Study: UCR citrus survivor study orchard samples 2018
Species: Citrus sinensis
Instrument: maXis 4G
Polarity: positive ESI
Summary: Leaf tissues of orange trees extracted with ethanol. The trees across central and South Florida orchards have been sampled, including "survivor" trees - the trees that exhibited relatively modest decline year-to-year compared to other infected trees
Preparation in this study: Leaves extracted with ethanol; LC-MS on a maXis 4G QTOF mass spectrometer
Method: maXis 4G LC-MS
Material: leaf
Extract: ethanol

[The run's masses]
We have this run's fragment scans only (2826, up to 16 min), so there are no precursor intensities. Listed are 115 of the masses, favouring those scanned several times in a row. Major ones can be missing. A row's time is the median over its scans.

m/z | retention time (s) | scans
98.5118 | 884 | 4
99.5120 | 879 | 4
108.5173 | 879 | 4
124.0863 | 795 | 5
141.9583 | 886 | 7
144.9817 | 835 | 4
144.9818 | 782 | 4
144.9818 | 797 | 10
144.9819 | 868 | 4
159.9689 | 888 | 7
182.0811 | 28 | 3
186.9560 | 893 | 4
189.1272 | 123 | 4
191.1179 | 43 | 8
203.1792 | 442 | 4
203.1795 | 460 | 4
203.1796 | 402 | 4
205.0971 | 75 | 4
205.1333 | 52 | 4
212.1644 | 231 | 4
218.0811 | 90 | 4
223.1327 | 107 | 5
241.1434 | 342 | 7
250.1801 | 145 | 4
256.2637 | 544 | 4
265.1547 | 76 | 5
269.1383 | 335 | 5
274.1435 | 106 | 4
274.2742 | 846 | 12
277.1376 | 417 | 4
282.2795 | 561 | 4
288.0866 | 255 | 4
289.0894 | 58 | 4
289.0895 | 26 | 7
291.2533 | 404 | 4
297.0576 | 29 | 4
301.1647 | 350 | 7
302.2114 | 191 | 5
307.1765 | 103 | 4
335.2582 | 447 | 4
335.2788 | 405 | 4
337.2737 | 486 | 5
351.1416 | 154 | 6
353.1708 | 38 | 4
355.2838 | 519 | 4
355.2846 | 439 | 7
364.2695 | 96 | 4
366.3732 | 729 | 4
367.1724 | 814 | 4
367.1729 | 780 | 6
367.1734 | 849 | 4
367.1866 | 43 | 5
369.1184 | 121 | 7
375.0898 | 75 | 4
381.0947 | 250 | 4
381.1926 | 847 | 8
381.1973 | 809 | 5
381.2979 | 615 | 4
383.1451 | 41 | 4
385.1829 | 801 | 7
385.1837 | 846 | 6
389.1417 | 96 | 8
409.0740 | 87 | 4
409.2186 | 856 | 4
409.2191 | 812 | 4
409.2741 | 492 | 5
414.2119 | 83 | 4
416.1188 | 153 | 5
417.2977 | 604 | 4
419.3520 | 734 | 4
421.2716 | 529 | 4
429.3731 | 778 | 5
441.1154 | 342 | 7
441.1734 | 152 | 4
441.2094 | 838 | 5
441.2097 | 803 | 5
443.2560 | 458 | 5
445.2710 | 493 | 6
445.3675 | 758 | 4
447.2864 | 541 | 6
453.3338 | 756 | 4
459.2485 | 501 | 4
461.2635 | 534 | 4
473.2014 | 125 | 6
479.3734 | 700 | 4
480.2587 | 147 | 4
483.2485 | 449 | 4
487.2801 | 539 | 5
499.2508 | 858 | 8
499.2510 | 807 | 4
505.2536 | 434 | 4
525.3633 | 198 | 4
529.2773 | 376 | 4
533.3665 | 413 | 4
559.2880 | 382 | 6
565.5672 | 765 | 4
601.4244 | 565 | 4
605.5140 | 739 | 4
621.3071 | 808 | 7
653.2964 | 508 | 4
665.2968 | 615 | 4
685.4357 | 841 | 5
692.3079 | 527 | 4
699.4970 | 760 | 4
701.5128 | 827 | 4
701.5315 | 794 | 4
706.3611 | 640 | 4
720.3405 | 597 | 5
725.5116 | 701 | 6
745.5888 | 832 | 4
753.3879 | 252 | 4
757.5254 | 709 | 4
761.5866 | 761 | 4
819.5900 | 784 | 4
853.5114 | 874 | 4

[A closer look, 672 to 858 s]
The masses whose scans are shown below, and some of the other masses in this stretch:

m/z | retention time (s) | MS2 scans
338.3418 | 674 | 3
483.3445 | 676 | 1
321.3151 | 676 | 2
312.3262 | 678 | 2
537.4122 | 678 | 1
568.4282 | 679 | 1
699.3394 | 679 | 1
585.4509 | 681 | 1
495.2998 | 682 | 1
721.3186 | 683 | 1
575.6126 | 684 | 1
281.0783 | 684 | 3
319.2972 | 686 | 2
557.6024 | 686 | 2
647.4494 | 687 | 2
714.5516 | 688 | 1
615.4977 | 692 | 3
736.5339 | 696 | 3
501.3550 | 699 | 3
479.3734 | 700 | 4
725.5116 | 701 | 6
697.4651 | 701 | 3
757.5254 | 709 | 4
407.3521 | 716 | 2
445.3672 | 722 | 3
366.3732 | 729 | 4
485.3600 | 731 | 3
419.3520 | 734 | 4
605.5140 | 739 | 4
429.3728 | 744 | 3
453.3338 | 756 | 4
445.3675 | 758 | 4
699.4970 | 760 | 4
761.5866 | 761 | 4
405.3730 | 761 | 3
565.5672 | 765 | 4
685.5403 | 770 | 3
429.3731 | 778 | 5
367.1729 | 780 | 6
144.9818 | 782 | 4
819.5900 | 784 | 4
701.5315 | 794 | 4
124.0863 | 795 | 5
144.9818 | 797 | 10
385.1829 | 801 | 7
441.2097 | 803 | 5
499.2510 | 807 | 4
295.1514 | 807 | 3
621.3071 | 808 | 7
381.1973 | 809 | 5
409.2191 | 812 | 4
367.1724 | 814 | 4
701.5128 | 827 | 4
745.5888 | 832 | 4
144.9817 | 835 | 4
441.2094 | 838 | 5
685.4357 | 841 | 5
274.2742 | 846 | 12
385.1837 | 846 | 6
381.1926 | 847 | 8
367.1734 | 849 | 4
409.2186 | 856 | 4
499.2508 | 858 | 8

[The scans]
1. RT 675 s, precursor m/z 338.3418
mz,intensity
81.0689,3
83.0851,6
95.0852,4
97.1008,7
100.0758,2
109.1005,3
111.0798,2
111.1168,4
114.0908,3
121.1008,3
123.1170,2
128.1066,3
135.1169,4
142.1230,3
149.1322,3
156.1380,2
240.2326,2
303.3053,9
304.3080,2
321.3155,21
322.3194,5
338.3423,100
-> Neutral losses: NH3 to 321.3155, H2O + NH3 to 303.3053. Assigned product ions: 321.3155 C22H41O+, 97.1008 C7H13+. Tentatively the lipid FA 22:1 amide (C22H43NO, [M+H]+).

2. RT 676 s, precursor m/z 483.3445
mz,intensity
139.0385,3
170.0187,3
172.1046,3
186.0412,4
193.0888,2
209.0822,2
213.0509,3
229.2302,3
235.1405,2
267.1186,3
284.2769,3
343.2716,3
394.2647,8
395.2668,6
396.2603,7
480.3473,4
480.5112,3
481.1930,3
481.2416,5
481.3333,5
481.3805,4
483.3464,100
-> Tentative composition C29H48NaO4+. A better scan would help confirm this.

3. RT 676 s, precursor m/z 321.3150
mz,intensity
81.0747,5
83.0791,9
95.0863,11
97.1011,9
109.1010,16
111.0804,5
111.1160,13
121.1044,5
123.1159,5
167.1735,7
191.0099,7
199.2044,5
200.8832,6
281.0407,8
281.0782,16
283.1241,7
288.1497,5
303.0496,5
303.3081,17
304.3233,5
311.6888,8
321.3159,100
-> Tentative composition C22H41O+. A better scan would help confirm this.

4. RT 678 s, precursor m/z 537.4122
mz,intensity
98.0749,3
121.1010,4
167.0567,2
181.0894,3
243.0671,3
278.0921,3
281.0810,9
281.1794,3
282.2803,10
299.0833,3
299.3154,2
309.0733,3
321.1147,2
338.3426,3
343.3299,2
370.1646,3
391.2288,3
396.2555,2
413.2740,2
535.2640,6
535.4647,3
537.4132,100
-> Composition C30H58NaO6+; not identified further. Another ion of the same compound would help confirm this.

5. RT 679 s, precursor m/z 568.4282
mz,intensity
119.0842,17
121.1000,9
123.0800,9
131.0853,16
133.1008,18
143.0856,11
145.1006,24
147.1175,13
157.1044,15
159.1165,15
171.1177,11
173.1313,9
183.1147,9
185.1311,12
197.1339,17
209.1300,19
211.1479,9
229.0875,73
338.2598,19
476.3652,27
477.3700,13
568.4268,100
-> By mass alone: 159.1165 C12H15+, 145.1006 C11H13+, 143.0856 C11H11+, 133.1008 C10H13+, 131.0853 C10H11+.

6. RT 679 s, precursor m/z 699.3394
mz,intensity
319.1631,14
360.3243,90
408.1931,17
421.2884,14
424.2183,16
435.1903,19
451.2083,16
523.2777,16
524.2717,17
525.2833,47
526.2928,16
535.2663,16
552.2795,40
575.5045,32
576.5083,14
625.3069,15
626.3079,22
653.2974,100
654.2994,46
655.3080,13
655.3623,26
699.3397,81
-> Neutral losses: C2H6O to 653.2974. Ranked ion formulas (unconfirmed): C40H51N4O3S2+ 0.39.

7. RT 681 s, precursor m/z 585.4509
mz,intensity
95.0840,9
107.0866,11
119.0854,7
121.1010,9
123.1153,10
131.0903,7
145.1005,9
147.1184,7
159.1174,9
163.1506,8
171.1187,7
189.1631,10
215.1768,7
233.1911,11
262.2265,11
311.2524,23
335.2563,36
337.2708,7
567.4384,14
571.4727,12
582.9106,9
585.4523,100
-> Neutral losses: H2O to 567.4384. Fragment formulas: 567.4384 C37H59O4+, 189.1631 C14H21+, 159.1174 C12H15+. Composition C37H61O5+; not identified further.

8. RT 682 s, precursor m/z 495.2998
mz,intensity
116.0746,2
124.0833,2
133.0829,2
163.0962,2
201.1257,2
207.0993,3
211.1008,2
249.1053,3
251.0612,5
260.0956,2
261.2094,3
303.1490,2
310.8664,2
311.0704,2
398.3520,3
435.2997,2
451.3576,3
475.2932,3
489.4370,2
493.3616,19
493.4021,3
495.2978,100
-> Composition C29H45NaO3P+; not identified further. Another ion of the same compound would help confirm this.

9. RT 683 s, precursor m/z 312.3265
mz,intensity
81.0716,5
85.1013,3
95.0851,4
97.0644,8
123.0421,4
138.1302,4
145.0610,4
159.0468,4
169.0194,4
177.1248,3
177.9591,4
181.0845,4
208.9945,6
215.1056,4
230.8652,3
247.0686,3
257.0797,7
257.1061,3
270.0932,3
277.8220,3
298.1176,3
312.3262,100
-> Tentative composition C20H42NO+. A better scan would help confirm this.

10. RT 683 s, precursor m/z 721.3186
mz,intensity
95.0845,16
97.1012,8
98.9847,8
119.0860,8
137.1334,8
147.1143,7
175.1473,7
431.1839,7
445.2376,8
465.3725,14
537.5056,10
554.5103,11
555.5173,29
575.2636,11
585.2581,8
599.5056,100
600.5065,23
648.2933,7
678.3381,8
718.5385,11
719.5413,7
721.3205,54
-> By mass alone: 97.1012 C7H13+.

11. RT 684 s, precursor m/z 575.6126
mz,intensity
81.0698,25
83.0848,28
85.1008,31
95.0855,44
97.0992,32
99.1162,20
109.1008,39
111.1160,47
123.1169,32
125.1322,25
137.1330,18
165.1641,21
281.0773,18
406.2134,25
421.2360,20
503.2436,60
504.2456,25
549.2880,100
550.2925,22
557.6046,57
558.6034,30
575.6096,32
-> Tentative composition C40H79O+. A better scan would help confirm this.

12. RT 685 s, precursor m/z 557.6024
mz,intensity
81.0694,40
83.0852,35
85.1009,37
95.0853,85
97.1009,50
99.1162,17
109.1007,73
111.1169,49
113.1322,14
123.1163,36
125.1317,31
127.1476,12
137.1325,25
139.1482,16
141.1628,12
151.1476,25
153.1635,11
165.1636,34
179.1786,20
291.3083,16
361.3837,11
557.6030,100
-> Tentative composition C40H77+.

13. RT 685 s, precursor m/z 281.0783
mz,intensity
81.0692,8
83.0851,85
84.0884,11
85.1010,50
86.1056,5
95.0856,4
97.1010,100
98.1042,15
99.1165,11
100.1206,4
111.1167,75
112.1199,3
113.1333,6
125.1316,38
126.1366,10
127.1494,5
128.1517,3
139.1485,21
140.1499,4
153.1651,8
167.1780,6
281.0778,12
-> Tentative composition C15H14NaO4+. May be an in-source fragment.

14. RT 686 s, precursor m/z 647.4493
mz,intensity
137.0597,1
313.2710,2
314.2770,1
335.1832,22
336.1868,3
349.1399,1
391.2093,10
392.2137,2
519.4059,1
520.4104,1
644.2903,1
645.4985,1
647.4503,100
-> Ion C36H64NaO8+, likely [M+Na]+ of C36H64O8; structure open.

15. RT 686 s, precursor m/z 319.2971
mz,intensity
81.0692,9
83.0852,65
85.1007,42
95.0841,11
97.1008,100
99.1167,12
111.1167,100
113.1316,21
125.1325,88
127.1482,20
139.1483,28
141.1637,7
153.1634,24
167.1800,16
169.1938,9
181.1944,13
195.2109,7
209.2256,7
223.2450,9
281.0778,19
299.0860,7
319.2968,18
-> By mass alone: 125.1325 C9H17+, 111.1167 C8H15+, 97.1008 C7H13+, 85.1007 C6H13+, 83.0852 C6H11+. Ranked ion formulas (unconfirmed): C20H40NaO+ 0.09.

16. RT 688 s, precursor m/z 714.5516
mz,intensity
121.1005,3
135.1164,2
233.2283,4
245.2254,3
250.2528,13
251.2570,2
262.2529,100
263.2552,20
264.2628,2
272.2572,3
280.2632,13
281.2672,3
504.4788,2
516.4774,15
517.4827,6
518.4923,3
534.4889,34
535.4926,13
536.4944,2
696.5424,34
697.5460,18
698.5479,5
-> Neutral losses: C6H12O6 to 534.4889. Assigned product ions: 516.4774 C34H62NO2+, 280.2632 C18H34NO+, 262.2529 C18H32N+, 250.2528 C17H32N+. Tentatively the lipid HexCer 34:2;O3 (C40H75NO9, [M+H]+).

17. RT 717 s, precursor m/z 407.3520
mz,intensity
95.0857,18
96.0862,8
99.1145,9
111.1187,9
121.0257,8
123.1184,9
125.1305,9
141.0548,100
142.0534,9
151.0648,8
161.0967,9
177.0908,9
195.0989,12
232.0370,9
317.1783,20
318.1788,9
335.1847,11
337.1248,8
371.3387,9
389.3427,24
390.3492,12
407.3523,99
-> Assigned product ions: 141.0548 C7H9O3+, 95.0857 C7H11+. Composition C26H47O3+; not identified further.
Chance of each structure for C26H46O3 [M+H]+:
- 20% 3-[(E)-docos-1-enyl]oxolane-2,5-dione, CCCCCCCCCCCCCCCCCCCCC=CC1CC(=O)OC1=O
- 4% 3-[(E)-docos-10-enyl]oxolane-2,5-dione, CCCCCCCCCCCC=CCCCCCCCCCC1CC(=O)OC1=O
- 3% 3-[(E)-docos-2-enyl]oxolane-2,5-dione, CCCCCCCCCCCCCCCCCCCC=CCC1CC(=O)OC1=O
- 73% something else

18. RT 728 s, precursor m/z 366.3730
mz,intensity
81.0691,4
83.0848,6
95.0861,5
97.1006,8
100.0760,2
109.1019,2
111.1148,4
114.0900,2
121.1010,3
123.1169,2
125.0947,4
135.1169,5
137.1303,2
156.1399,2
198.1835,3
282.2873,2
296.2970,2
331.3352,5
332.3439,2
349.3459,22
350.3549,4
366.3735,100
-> Composition C24H48NO+; not identified further. Likely class: Fatty Acyls.

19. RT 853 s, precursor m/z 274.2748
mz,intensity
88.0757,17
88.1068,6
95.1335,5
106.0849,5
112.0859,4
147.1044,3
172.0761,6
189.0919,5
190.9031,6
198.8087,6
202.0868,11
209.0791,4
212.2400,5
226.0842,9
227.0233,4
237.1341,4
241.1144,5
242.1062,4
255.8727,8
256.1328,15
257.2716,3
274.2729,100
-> Composition C16H36NO2+; not identified further. A better scan would help confirm this.

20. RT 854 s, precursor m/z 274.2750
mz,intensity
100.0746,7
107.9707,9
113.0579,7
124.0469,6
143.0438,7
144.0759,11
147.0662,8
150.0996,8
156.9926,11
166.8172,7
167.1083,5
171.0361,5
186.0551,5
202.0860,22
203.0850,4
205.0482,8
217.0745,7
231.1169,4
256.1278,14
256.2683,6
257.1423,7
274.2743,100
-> Composition C16H36NO2+; not identified further. A better scan would help confirm this.

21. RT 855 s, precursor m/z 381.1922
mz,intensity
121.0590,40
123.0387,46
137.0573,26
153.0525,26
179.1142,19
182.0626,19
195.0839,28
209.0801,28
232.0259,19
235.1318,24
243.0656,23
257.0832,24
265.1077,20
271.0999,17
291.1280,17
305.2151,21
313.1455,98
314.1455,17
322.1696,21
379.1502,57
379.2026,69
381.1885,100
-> Tentative composition C20H29O7+. A better scan would help confirm this. Some main peaks are unassigned, so the spectrum may be mixed.

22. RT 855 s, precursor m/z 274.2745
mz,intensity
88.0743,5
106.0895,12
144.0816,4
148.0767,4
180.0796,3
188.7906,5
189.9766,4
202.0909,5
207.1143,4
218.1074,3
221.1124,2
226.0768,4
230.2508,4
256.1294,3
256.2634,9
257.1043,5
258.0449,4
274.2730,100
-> Neutral losses: H2O to 256.2634. Tentative composition C16H36NO2+. A better scan would help confirm this.

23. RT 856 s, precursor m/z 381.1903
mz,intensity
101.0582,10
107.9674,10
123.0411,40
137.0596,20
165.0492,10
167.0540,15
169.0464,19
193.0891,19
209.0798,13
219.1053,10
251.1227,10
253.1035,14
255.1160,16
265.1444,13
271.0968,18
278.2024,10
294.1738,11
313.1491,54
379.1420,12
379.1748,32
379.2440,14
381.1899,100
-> Tentative composition C20H29O7+. A better scan would help confirm this. Some main peaks are unassigned, so the spectrum may be mixed.

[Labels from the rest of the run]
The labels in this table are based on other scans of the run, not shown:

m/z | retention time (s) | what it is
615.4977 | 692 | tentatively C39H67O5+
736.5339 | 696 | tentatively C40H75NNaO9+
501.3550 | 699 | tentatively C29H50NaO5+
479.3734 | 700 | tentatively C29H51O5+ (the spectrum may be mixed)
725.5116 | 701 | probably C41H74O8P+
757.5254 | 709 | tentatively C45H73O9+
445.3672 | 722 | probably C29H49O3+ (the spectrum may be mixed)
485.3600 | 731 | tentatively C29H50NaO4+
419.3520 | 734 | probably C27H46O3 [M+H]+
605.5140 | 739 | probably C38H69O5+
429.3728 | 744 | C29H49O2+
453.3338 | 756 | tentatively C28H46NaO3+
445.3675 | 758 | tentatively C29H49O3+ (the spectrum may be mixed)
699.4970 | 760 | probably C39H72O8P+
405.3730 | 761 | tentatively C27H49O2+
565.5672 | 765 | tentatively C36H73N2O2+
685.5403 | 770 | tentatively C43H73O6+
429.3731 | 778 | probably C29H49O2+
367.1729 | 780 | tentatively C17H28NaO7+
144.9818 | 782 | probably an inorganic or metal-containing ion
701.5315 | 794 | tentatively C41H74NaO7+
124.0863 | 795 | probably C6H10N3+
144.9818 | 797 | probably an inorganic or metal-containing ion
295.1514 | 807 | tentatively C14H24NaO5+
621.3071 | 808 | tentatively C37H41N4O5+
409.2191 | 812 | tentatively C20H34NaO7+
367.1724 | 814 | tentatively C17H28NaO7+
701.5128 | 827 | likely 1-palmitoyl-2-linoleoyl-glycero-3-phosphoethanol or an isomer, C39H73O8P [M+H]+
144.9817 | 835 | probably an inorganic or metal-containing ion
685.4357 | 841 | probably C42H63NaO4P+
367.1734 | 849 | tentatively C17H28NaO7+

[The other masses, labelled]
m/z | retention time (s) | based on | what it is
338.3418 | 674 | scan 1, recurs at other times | tentatively FA 22:1 amide, C22H43NO [M+H]+, usually a lab contaminant (perhaps background, or a peak's tail)
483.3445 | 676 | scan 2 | tentatively C29H48NaO4+
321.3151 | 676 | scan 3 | tentatively C22H41O+
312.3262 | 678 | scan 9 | tentatively C20H42NO+
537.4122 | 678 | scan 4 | probably C30H58NaO6+
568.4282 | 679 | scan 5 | unassigned
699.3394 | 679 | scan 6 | unassigned
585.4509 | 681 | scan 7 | probably C37H61O5+
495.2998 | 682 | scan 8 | probably C29H45NaO3P+
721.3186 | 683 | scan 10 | unassigned
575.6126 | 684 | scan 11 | tentatively C40H79O+
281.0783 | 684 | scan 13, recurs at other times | tentatively C15H14NaO4+ (perhaps background, or a peak's tail)
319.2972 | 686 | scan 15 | unassigned
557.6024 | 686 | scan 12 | tentatively C40H77+
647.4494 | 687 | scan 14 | probably C36H64O8 [M+Na]+
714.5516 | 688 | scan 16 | tentatively HexCer 34:2;O3, C40H75NO9 [M+H]+
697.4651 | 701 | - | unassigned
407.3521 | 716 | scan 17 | C26H47O3+
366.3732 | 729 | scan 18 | C24H48NO+
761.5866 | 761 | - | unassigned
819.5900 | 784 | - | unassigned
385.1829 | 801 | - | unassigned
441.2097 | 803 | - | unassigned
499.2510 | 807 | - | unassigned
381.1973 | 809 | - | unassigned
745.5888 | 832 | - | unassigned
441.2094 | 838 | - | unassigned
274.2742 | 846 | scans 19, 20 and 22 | probably C16H36NO2+
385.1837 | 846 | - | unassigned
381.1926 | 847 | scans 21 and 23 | tentatively C20H29O7+ (the spectrum may be mixed)
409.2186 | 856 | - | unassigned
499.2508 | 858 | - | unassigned